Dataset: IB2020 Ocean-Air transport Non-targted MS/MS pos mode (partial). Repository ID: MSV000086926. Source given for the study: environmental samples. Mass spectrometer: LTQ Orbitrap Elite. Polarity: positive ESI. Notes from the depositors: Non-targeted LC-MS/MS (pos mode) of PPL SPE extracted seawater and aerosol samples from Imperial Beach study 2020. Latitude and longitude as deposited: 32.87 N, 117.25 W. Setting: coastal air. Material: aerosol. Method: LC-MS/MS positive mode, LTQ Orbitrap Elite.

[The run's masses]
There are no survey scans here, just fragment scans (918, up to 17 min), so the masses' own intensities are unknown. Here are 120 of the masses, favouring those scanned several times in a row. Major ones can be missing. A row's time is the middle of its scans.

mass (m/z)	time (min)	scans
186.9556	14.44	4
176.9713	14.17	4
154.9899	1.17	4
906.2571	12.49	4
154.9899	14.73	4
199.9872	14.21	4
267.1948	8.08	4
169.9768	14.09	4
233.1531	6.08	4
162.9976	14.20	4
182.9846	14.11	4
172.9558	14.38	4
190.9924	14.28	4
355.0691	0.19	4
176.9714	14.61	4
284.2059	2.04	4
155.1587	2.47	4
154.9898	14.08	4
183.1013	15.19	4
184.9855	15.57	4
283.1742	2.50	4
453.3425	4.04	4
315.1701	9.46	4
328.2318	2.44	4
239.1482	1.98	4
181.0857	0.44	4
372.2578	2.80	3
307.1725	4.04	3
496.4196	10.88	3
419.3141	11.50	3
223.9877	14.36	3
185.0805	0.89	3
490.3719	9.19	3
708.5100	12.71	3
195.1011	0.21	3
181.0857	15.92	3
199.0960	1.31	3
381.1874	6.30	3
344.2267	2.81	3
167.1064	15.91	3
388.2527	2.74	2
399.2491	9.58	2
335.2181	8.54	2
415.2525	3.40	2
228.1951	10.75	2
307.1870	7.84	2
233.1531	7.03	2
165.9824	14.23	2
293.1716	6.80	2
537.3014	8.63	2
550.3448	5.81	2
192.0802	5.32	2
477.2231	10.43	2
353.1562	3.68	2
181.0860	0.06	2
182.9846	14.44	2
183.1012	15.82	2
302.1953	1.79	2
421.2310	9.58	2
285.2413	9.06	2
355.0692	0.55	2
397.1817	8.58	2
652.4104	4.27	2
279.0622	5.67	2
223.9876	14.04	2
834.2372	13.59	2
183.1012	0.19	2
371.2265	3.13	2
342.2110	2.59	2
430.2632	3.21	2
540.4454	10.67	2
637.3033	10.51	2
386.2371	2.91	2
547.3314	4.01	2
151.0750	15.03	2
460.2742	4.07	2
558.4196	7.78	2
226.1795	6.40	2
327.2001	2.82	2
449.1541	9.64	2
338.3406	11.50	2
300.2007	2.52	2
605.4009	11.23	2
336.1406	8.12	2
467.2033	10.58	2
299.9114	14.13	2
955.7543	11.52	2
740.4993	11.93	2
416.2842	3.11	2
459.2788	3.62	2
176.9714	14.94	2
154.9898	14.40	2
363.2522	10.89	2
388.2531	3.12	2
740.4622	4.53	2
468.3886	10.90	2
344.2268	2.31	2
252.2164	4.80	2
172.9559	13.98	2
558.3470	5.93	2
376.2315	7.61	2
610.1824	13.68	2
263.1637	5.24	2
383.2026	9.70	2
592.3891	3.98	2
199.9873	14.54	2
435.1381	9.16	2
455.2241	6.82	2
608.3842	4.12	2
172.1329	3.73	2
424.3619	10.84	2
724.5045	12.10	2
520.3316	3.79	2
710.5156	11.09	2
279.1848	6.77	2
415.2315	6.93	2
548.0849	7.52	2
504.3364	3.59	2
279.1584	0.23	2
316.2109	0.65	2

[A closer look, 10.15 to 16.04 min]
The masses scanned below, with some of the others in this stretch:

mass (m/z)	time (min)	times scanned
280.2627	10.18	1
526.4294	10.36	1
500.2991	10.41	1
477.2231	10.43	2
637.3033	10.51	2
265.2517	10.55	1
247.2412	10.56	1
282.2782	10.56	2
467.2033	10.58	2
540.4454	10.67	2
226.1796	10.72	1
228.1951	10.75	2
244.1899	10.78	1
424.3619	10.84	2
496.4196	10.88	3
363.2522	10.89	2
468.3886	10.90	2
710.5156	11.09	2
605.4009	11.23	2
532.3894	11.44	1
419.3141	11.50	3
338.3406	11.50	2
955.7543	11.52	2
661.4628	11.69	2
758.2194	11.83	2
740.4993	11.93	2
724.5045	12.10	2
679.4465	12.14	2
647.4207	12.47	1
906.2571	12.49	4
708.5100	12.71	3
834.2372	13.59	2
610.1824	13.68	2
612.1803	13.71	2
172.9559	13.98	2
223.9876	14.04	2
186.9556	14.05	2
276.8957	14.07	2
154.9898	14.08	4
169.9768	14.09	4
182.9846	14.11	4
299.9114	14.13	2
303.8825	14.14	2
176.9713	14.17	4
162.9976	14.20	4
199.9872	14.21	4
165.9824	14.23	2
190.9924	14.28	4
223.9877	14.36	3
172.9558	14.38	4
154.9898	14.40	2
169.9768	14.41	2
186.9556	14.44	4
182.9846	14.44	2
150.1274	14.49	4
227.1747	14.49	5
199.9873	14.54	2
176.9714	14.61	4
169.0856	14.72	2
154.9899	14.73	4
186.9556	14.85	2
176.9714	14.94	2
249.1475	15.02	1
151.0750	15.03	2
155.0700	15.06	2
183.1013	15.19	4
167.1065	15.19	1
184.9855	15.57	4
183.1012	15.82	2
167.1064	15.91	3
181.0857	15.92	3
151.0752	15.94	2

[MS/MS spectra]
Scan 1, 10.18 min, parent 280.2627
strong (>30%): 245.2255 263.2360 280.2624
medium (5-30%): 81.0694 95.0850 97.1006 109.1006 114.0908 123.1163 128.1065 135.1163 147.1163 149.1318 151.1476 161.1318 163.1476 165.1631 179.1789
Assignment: Composition C18H34NO+; not identified further. Confidence 1.00.
Peak formulas, by exact mass: 81.0694: C6H9+; 95.0850: C7H11+; 97.1006: C7H13+; 109.1006: C8H13+; 114.0908: C6H12NO+; 123.1163: C9H15+; 128.1065: C7H14NO+; 135.1163: C10H15+; 147.1163: C11H15+; 149.1318: C11H17+; 151.1476: C11H19+; 163.1476: C12H19+; 165.1631: C12H21+; 179.1789: C13H23+; 245.2255: C18H29+ (loss of H2O + NH3); 263.2360: C18H31O+ (loss of NH3); 280.2624: C18H34NO+ precursor

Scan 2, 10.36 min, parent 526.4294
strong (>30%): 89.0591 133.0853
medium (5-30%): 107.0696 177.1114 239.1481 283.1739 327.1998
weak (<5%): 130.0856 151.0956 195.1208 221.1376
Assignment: Likely formula C27H56O8 ([M+NH4]+, ion C27H60NO8+). Confidence 0.99. Likely class: Organooxygen compounds.
Peak formulas, by exact mass: 107.0696: C4H11O3+; 239.1481: C10H23O6+; 283.1739: C12H27O7+; 327.1998: C14H31O8+
Ranked candidates for C27H56O8 [M+NH4]+: CCCCCCCCCCCCCOCCOCCOCCOCCOCCOCCOCCO 19%; CCCCCCCCCCCC(C)OCCOCCOCCOCCOCCOCCOCCO (in silico) 10%; none of these 71%

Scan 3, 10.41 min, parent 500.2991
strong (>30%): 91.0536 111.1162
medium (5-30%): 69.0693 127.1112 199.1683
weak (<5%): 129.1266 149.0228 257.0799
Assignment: Composition C29H42NO6+; not identified further. Confidence 0.98. Likely class: Benzene and substituted derivatives.
Peak formulas, by exact mass: 69.0693: C5H9+; 91.0536: C7H7+; 111.1162: C8H15+; 127.1112: C8H15O+; 149.0228: C8H5O3+; 199.1683: C12H23O2+

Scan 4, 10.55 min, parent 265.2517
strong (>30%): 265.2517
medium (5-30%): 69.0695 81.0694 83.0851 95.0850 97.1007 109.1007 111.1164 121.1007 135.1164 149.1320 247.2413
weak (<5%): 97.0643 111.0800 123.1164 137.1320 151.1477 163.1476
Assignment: Composition C18H33O+; not identified further. Confidence 1.00.
Peak formulas, by exact mass: 69.0695: C5H9+; 81.0694: C6H9+; 83.0851: C6H11+; 95.0850: C7H11+; 97.0643: C6H9O+; 97.1007: C7H13+; 109.1007: C8H13+; 111.0800: C7H11O+; 111.1164: C8H15+; 121.1007: C9H13+; 123.1164: C9H15+; 135.1164: C10H15+; 137.1320: C10H17+; 149.1320: C11H17+; 151.1477: C11H19+; 163.1476: C12H19+; 247.2413: C18H31+ (loss of H2O); 265.2517: C18H33O+ precursor

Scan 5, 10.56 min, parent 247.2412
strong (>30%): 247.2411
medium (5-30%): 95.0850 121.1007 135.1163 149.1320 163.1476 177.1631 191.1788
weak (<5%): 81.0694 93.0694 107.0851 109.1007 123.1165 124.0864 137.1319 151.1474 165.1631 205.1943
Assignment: Composition C18H31+; not identified further. Confidence 1.00.
Peak formulas, by exact mass: 81.0694: C6H9+; 93.0694: C7H9+; 95.0850: C7H11+; 107.0851: C8H11+; 109.1007: C8H13+; 121.1007: C9H13+; 123.1165: C9H15+; 135.1163: C10H15+; 137.1319: C10H17+; 149.1320: C11H17+ (loss of C7H14); 151.1474: C11H19+ (loss of C7H12); 163.1476: C12H19+ (loss of C6H12); 165.1631: C12H21+ (loss of C6H10); 177.1631: C13H21+ (loss of C5H10); 191.1788: C14H23+ (loss of C4H8); 205.1943: C15H25+ (loss of C3H6); 247.2411: C18H31+ precursor

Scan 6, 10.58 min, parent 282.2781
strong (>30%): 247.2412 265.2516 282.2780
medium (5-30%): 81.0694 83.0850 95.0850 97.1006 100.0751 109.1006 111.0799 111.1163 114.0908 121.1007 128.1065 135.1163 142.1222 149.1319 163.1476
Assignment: Tentatively the lipid FA 18:1 amide (C18H35NO, [M+H]+). Confidence 0.53.
Peak formulas, by exact mass: 81.0694: C6H9+; 83.0850: C6H11+; 95.0850: C7H11+; 97.1006: C7H13+; 100.0751: C5H10NO+; 109.1006: C8H13+; 111.0799: C7H11O+; 111.1163: C8H15+; 114.0908: C6H12NO+; 121.1007: C9H13+; 128.1065: C7H14NO+; 135.1163: C10H15+; 142.1222: C8H16NO+; 149.1319: C11H17+; 247.2412: C18H31+ (loss of H2O + NH3); 265.2516: C18H33O+ (loss of NH3); 282.2780: C18H36NO+ precursor

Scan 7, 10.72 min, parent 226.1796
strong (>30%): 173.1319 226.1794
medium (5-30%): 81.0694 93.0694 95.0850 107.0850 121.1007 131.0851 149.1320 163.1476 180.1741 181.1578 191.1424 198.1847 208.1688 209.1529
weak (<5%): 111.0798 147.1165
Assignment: Composition C13H24NO2+; not identified further. Confidence 1.00.
Peak formulas, by exact mass: 81.0694: C6H9+; 93.0694: C7H9+; 95.0850: C7H11+; 107.0850: C8H11+; 111.0798: C7H11O+; 121.1007: C9H13+; 131.0851: C10H11+; 147.1165: C11H15+; 149.1320: C11H17+ (loss of C2H7NO2); 163.1476: C12H19+ (loss of CH5NO2); 173.1319: C13H17+ (loss of 2 H2O + NH3); 180.1741: C12H22N+ (loss of CH2O2); 181.1578: C12H21O+ (loss of CH3NO); 191.1424: C13H19O+ (loss of H2O + NH3); 198.1847: C12H24NO+ (loss of CO); 208.1688: C13H22NO+ (loss of H2O); 209.1529: C13H21O2+ (loss of NH3); 226.1794: C13H24NO2+ precursor

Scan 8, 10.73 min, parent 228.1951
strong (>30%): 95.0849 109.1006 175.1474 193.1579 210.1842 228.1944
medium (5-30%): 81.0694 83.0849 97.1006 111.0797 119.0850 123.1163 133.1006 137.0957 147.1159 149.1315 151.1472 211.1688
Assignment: Composition C13H26NO2+; not identified further. Confidence 1.00.
Peak formulas, by exact mass: 81.0694: C6H9+; 83.0849: C6H11+; 95.0849: C7H11+; 97.1006: C7H13+; 109.1006: C8H13+; 111.0797: C7H11O+; 119.0850: C9H11+; 123.1163: C9H15+; 133.1006: C10H13+; 147.1159: C11H15+; 149.1315: C11H17+; 151.1472: C11H19+ (loss of C2H7NO2); 175.1474: C13H19+ (loss of 2 H2O + NH3); 193.1579: C13H21O+ (loss of H2O + NH3); 210.1842: C13H24NO+ (loss of H2O); 211.1688: C13H23O2+ (loss of NH3); 228.1944: C13H26NO2+ precursor

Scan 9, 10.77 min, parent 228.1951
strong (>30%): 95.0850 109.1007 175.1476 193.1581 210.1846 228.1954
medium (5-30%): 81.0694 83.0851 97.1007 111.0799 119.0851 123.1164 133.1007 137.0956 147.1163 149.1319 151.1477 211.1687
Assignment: Composition C13H26NO2+; not identified further. Confidence 1.00.
Peak formulas, by exact mass: 81.0694: C6H9+; 83.0851: C6H11+; 95.0850: C7H11+; 97.1007: C7H13+; 109.1007: C8H13+; 111.0799: C7H11O+; 119.0851: C9H11+; 123.1164: C9H15+; 133.1007: C10H13+; 147.1163: C11H15+; 149.1319: C11H17+; 151.1477: C11H19+ (loss of C2H7NO2); 175.1476: C13H19+ (loss of 2 H2O + NH3); 193.1581: C13H21O+ (loss of H2O + NH3); 210.1846: C13H24NO+ (loss of H2O); 211.1687: C13H23O2+ (loss of NH3); 228.1954: C13H26NO2+ precursor

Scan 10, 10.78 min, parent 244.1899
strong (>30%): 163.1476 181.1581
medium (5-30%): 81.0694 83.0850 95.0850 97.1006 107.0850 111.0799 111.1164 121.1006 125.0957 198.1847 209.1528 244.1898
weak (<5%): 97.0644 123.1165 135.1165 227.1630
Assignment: Composition C13H26NO3+; not identified further. Confidence 1.00.
Peak formulas, by exact mass: 81.0694: C6H9+; 83.0850: C6H11+; 95.0850: C7H11+; 97.0644: C6H9O+; 97.1006: C7H13+; 107.0850: C8H11+; 111.0799: C7H11O+; 111.1164: C8H15+; 121.1006: C9H13+; 123.1165: C9H15+; 125.0957: C8H13O+; 135.1165: C10H15+; 163.1476: C12H19+; 181.1581: C12H21O+ (loss of CH5NO2); 198.1847: C12H24NO+ (loss of CH2O2); 209.1528: C13H21O2+ (loss of H2O + NH3); 227.1630: C13H23O3+ (loss of NH3); 244.1898: C13H26NO3+ precursor

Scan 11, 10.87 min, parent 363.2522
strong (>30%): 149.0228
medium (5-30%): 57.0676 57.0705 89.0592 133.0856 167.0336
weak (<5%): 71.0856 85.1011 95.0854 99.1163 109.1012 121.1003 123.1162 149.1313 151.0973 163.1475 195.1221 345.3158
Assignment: Likely formula C22H34O4 ([M+H]+, ion C22H35O4+). Confidence 0.97. Likely class: Benzene and substituted derivatives.
Peak formulas, by exact mass: 57.0705: C4H9+; 149.0228: C8H5O3+; 167.0336: C8H7O4+
Ranked candidates for C22H34O4 [M+H]+: Diisoheptyl phthalate, CC(C)CCCCOC(=O)c1ccccc1C(=O)OCCCCC(C)C 20%; Diheptyl phthalate, CCCCCCCOC(=O)c1ccccc1C(=O)OCCCCCCC 20%; bis(2,4-dimethylpentan-3-yl) benzene-1,2-dicarboxylate, CC(C)C(OC(=O)c1ccccc1C(=O)OC(C(C)C)C(C)C)C(C)C 5%; none of these 55%

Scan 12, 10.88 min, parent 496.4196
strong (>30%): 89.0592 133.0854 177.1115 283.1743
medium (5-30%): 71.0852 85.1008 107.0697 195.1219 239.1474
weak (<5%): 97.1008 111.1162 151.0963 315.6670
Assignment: Likely formula C26H54O7 ([M+NH4]+, ion C26H58NO7+). Confidence 0.90.
Peak formulas, by exact mass: 71.0852: C5H11+; 85.1008: C6H13+; 107.0697: C4H11O3+; 195.1219: C8H19O5+; 239.1474: C10H23O6+; 283.1743: C12H27O7+

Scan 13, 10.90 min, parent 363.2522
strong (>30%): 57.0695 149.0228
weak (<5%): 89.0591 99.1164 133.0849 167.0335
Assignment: Likely formula C22H34O4 ([M+H]+, ion C22H35O4+). Confidence 0.96.
Peak formulas, by exact mass: 57.0695: C4H9+; 149.0228: C8H5O3+; 167.0335: C8H7O4+
Ranked candidates for C22H34O4 [M+H]+: Diisoheptyl phthalate, CC(C)CCCCOC(=O)c1ccccc1C(=O)OCCCCC(C)C 20%; Diheptyl phthalate, CCCCCCCOC(=O)c1ccccc1C(=O)OCCCCCCC 20%; bis(2,4-dimethylpentan-3-yl) benzene-1,2-dicarboxylate, CC(C)C(OC(=O)c1ccccc1C(=O)OC(C(C)C)C(C)C)C(C)C 5%; none of these 55%

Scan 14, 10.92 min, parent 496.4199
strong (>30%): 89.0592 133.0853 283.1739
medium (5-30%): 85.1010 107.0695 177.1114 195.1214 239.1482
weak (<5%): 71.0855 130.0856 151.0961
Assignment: Likely formula C26H54O7 ([M+NH4]+, ion C26H58NO7+). Confidence 0.91.
Peak formulas, by exact mass: 71.0855: C5H11+; 85.1010: C6H13+; 107.0695: C4H11O3+; 195.1214: C8H19O5+; 239.1482: C10H23O6+; 283.1739: C12H27O7+

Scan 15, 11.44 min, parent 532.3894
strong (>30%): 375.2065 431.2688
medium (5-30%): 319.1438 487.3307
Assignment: Formula only (level 4): C32H54NO3P, [M+H]+.
Peak formulas, by exact mass: 319.1438: C18H24O3P+; 375.2065: C22H32O3P+; 431.2688: C26H40O3P+; 487.3307: C30H48O3P+ (loss of C2H7N)

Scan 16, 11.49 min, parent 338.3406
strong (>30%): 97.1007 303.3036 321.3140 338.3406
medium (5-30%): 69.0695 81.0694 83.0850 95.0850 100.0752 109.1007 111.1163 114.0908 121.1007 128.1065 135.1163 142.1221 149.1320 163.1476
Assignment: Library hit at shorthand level: FA 22:1 amide | C22H43NO | [M+H]+.
Peak formulas, by exact mass: 69.0695: C5H9+; 81.0694: C6H9+; 83.0850: C6H11+; 95.0850: C7H11+; 97.1007: C7H13+; 100.0752: C5H10NO+; 109.1007: C8H13+; 111.1163: C8H15+; 114.0908: C6H12NO+; 121.1007: C9H13+; 128.1065: C7H14NO+; 135.1163: C10H15+; 142.1221: C8H16NO+; 149.1320: C11H17+; 163.1476: C12H19+; 303.3036: C22H39+ (loss of H2O + NH3); 321.3140: C22H41O+ (loss of NH3); 338.3406: C22H44NO+ precursor

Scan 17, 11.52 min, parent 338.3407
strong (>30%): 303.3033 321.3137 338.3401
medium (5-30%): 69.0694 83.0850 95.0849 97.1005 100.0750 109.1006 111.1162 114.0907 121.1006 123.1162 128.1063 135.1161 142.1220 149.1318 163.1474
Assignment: [M+H]+ of FA 22:1 amide, C22H43NO; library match, given at the level the spectrum supports.
Peak formulas, by exact mass: 69.0694: C5H9+; 83.0850: C6H11+; 95.0849: C7H11+; 97.1005: C7H13+; 100.0750: C5H10NO+; 109.1006: C8H13+; 111.1162: C8H15+; 114.0907: C6H12NO+; 121.1006: C9H13+; 123.1162: C9H15+; 128.1063: C7H14NO+; 135.1161: C10H15+; 142.1220: C8H16NO+; 149.1318: C11H17+; 163.1474: C12H19+; 303.3033: C22H39+ (loss of H2O + NH3); 321.3137: C22H41O+ (loss of NH3); 338.3401: C22H44NO+ precursor

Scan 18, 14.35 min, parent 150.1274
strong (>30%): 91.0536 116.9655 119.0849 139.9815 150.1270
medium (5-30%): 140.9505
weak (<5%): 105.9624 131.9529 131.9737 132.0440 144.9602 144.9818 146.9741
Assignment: Composition C10H16N+; not identified further. Confidence 1.00. Likely class: Benzene and substituted derivatives.
Peak formulas, by exact mass: 91.0536: C7H7+ (loss of C3H9N); 119.0849: C9H11+ (loss of CH5N); 150.1270: C10H16N+ precursor

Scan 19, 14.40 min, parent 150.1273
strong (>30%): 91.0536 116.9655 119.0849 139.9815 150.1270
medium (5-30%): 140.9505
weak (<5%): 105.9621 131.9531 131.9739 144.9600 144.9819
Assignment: Composition C10H16N+; not identified further. Confidence 1.00. Likely class: Benzene and substituted derivatives.
Peak formulas, by exact mass: 91.0536: C7H7+ (loss of C3H9N); 119.0849: C9H11+ (loss of CH5N); 150.1270: C10H16N+ precursor

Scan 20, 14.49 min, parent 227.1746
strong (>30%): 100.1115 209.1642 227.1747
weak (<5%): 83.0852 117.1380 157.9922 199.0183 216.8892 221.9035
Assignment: Composition C12H23N2O2+; not identified further. Confidence 1.00.
Peak formulas, by exact mass: 100.1115: C6H14N+; 209.1642: C12H21N2O+ (loss of H2O); 227.1747: C12H23N2O2+ precursor

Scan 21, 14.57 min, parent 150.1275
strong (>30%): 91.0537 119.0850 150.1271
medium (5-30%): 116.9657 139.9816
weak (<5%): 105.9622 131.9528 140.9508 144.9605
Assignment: Composition C10H16N+; not identified further. Confidence 1.00. Likely class: Benzene and substituted derivatives.
Peak formulas, by exact mass: 91.0537: C7H7+ (loss of C3H9N); 119.0850: C9H11+ (loss of CH5N); 150.1271: C10H16N+ precursor

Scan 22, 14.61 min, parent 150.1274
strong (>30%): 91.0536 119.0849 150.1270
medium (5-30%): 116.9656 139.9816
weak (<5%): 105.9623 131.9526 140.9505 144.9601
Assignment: Composition C10H16N+; not identified further. Confidence 1.00.
Peak formulas, by exact mass: 91.0536: C7H7+ (loss of C3H9N); 119.0849: C9H11+ (loss of CH5N); 150.1270: C10H16N+ precursor

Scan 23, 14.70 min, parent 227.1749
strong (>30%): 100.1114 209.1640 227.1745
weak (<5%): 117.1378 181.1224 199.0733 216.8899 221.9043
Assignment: Composition C12H23N2O2+; not identified further. Confidence 1.00.
Peak formulas, by exact mass: 100.1114: C6H14N+; 209.1640: C12H21N2O+ (loss of H2O); 227.1745: C12H23N2O2+ precursor

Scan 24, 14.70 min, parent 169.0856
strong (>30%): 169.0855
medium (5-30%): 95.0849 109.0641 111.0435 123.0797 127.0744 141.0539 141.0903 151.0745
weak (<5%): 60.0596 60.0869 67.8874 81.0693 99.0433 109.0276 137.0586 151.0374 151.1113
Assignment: Likely formula C9H12O3 ([M+H]+, ion C9H13O3+). Confidence 0.84.
Peak formulas, by exact mass: 81.0693: C6H9+ (loss of C3H4O3); 95.0849: C7H11+ (loss of C2H2O3); 99.0433: C5H7O2+ (loss of C4H6O); 109.0276: C6H5O2+ (loss of C3H8O); 109.0641: C7H9O+ (loss of C2H4O2); 111.0435: C6H7O2+ (loss of C3H6O); 123.0797: C8H11O+ (loss of CH2O2); 127.0744: C7H11O2+ (loss of C2H2O); 137.0586: C8H9O2+ (loss of CH4O); 141.0539: C7H9O3+ (loss of C2H4); 141.0903: C8H13O2+ (loss of CO); 151.0745: C9H11O2+ (loss of H2O); 169.0855: C9H13O3+ precursor
Ranked candidates for C9H12O3 [M+H]+: 3-methyl-2-(3-oxobutyl)-2H-furan-5-one, CC(=O)CCC1OC(=O)C=C1C 11%; 3,5-dimethyl-5-(2-oxopropyl)furan-2-one, CC(=O)CC1(C)C=C(C)C(=O)O1 4%; 8-oxaspiro[4.5]decane-7,9-dione, O=C1CC2(CCCC2)CC(=O)O1 3%; none of these 82%

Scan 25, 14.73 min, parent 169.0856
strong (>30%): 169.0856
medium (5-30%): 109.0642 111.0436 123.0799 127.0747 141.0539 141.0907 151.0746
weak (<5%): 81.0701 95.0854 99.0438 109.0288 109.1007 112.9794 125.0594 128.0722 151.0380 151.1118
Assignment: Likely formula C9H12O3 ([M+H]+, ion C9H13O3+). Confidence 0.84.
Peak formulas, by exact mass: 81.0701: C6H9+ (loss of C3H4O3); 95.0854: C7H11+ (loss of C2H2O3); 99.0438: C5H7O2+ (loss of C4H6O); 109.0288: C6H5O2+ (loss of C3H8O); 109.0642: C7H9O+ (loss of C2H4O2); 111.0436: C6H7O2+ (loss of C3H6O); 123.0799: C8H11O+ (loss of CH2O2); 125.0594: C7H9O2+ (loss of C2H4O); 127.0747: C7H11O2+ (loss of C2H2O); 141.0539: C7H9O3+ (loss of C2H4); 141.0907: C8H13O2+ (loss of CO); 151.0746: C9H11O2+ (loss of H2O); 169.0856: C9H13O3+ precursor
Ranked candidates for C9H12O3 [M+H]+: 3-methyl-2-(3-oxobutyl)-2H-furan-5-one, CC(=O)CCC1OC(=O)C=C1C 11%; 3,5-dimethyl-5-(2-oxopropyl)furan-2-one, CC(=O)CC1(C)C=C(C)C(=O)O1 4%; 8-oxaspiro[4.5]decane-7,9-dione, O=C1CC2(CCCC2)CC(=O)O1 3%; none of these 82%

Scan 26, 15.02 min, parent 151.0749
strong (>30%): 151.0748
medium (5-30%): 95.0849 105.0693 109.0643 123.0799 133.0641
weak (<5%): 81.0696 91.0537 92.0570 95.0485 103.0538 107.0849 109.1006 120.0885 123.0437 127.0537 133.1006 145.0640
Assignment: Composition C9H11O2+; not identified further. Possibly formed in the source. Confidence 1.00.
Peak formulas, by exact mass: 81.0696: C6H9+ (loss of C3H2O2); 91.0537: C7H7+ (loss of C2H4O2); 95.0485: C6H7O+ (loss of C3H4O); 95.0849: C7H11+ (loss of C2O2); 103.0538: C8H7+ (loss of CH4O2); 105.0693: C8H9+ (loss of CH2O2); 107.0849: C8H11+ (loss of CO2); 109.0643: C7H9O+ (loss of C2H2O); 123.0437: C7H7O2+ (loss of C2H4); 123.0799: C8H11O+ (loss of CO); 133.0641: C9H9O+ (loss of H2O); 151.0748: C9H11O2+ precursor

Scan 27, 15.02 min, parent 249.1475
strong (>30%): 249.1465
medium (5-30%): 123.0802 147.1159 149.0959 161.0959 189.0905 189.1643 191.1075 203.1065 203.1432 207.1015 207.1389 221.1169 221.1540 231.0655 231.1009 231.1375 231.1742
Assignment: Composition C15H21O3+; not identified further. Confidence 1.00.
Peak formulas, by exact mass: 123.0802: C8H11O+; 147.1159: C11H15+; 149.0959: C10H13O+; 161.0959: C11H13O+ (loss of C4H8O2); 189.0905: C12H13O2+ (loss of C3H8O); 203.1065: C13H15O2+ (loss of C2H6O); 203.1432: C14H19O+ (loss of CH2O2); 207.1015: C12H15O3+ (loss of C3H6); 221.1169: C13H17O3+ (loss of C2H4); 231.1375: C15H19O2+ (loss of H2O); 249.1465: C15H21O3+ precursor

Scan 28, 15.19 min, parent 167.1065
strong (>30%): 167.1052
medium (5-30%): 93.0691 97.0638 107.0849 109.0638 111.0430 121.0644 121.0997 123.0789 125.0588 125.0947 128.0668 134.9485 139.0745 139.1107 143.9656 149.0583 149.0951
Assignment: Likely formula C10H14O2 ([M+H]+, ion C10H15O2+). Confidence 0.92.
Peak formulas, by exact mass: 93.0691: C7H9+ (loss of C3H6O2); 97.0638: C6H9O+ (loss of C4H6O); 107.0849: C8H11+ (loss of C2H4O2); 109.0638: C7H9O+ (loss of C3H6O); 111.0430: C6H7O2+ (loss of C4H8); 121.0644: C8H9O+ (loss of C2H6O); 121.0997: C9H13+ (loss of CH2O2); 125.0588: C7H9O2+ (loss of C3H6); 125.0947: C8H13O+ (loss of C2H2O); 139.0745: C8H11O2+ (loss of C2H4); 139.1107: C9H15O+ (loss of CO); 149.0951: C10H13O+ (loss of H2O); 167.1052: C10H15O2+ precursor
Ranked candidates for C10H14O2 [M+H]+: Camphorquinone, CC12CCC(C(=O)C1=O)C2(C)C 7%; Oxocamphor, CC1(C)C2CCC1(C=O)C(=O)C2 4%; C=C(C)C1CC(=O)C2(C)OC2C1 4%; 6a-hydroxy-3,6-dimethyl-1,3,3a,4-tetrahydropentalen-2-one, CC1=CCC2C(C)C(=O)CC12O 3%; none of these 82%

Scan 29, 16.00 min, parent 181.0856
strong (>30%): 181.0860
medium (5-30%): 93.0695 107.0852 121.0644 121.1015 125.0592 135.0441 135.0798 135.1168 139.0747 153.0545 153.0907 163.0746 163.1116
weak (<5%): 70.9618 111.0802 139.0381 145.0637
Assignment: Composition C10H13O3+; not identified further. Confidence 1.00.
Peak formulas, by exact mass: 93.0695: C7H9+ (loss of C3H4O3); 107.0852: C8H11+ (loss of C2H2O3); 111.0802: C7H11O+ (loss of C3H2O2); 121.0644: C8H9O+ (loss of C2H4O2); 125.0592: C7H9O2+ (loss of C3H4O); 135.0441: C8H7O2+ (loss of C2H6O); 135.0798: C9H11O+ (loss of CH2O2); 139.0381: C7H7O3+ (loss of C3H6); 139.0747: C8H11O2+ (loss of C2H2O); 145.0637: C10H9O+ (loss of 2 H2O); 153.0545: C8H9O3+ (loss of C2H4); 153.0907: C9H13O2+ (loss of CO); 163.0746: C10H11O2+ (loss of H2O); 181.0860: C10H13O3+ precursor

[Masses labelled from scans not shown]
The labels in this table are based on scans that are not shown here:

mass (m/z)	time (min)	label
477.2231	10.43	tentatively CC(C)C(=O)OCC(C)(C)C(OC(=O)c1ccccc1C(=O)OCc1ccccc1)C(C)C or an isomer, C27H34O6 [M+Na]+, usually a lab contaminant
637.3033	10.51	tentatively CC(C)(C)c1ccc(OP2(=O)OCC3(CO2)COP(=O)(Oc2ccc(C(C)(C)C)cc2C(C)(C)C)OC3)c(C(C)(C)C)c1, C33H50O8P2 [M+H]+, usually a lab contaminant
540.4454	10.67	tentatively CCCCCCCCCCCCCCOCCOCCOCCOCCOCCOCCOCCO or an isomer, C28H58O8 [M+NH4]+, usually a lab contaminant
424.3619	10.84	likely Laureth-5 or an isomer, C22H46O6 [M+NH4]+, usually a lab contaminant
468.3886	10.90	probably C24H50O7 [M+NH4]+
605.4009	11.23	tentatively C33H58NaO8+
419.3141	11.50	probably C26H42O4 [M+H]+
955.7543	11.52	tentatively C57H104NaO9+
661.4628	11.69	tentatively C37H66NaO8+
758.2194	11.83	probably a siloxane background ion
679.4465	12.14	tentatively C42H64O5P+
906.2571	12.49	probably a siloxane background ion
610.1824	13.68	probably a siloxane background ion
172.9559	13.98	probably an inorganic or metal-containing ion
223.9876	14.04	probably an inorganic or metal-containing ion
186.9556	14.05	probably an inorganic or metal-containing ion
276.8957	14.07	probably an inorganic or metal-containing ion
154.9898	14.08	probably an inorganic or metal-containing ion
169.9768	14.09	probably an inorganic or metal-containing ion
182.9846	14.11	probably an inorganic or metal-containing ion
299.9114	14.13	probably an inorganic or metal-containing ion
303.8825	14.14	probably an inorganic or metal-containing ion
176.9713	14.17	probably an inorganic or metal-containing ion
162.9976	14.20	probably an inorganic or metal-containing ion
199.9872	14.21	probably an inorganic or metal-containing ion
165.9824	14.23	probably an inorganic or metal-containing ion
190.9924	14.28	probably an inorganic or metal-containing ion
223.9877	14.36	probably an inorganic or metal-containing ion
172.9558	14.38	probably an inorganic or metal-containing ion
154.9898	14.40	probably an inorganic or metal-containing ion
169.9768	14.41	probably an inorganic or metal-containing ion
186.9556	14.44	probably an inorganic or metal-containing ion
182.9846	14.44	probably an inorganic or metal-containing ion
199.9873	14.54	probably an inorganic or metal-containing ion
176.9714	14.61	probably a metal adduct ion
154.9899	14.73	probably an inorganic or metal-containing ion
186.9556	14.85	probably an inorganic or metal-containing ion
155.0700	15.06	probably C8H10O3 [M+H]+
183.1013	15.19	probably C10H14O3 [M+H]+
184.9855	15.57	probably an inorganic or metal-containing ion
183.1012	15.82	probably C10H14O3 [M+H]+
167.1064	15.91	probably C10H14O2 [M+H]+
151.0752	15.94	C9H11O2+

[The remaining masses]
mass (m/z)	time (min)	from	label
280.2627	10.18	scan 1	C18H34NO+
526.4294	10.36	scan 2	probably C27H56O8 [M+NH4]+
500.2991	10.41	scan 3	C29H42NO6+
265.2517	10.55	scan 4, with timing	probably [M+H-NH3]+ of the molecule that gives 282.2782 (tentatively FA 18:1 amide), usually a lab contaminant
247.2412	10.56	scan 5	C18H31+
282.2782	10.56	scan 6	tentatively FA 18:1 amide, C18H35NO [M+H]+, usually a lab contaminant
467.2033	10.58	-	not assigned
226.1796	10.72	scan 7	C13H24NO2+
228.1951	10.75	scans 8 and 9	C13H26NO2+
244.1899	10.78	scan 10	C13H26NO3+
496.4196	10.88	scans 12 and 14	probably C26H54O7 [M+NH4]+
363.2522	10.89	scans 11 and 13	probably C22H34O4 [M+H]+
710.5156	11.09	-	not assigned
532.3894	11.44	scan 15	probably C32H54NO3P [M+H]+
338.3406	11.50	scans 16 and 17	putatively FA 22:1 amide, C22H43NO [M+H]+, usually a lab contaminant
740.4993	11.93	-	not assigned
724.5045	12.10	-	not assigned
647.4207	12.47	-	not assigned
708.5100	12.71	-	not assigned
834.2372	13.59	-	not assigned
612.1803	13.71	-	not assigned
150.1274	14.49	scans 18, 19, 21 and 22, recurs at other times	C10H16N+ (perhaps background, or a peak's tail)
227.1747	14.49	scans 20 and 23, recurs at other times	C12H23N2O2+ (perhaps background, or a peak's tail)
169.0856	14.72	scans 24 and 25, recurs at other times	probably C9H12O3 [M+H]+ (perhaps background, or a peak's tail)
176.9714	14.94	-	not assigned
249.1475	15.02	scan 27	C15H21O3+
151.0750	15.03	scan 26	C9H11O2+
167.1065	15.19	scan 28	probably C10H14O2 [M+H]+
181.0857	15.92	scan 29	C10H13O3+

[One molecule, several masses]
- At 10.56 min, 2 masses probably come from one molecule, tentatively FA 18:1 amide (C18H35NO), usually a lab contaminant: 282.2782 [M+H]+ and 265.2517 [M+H-NH3]+.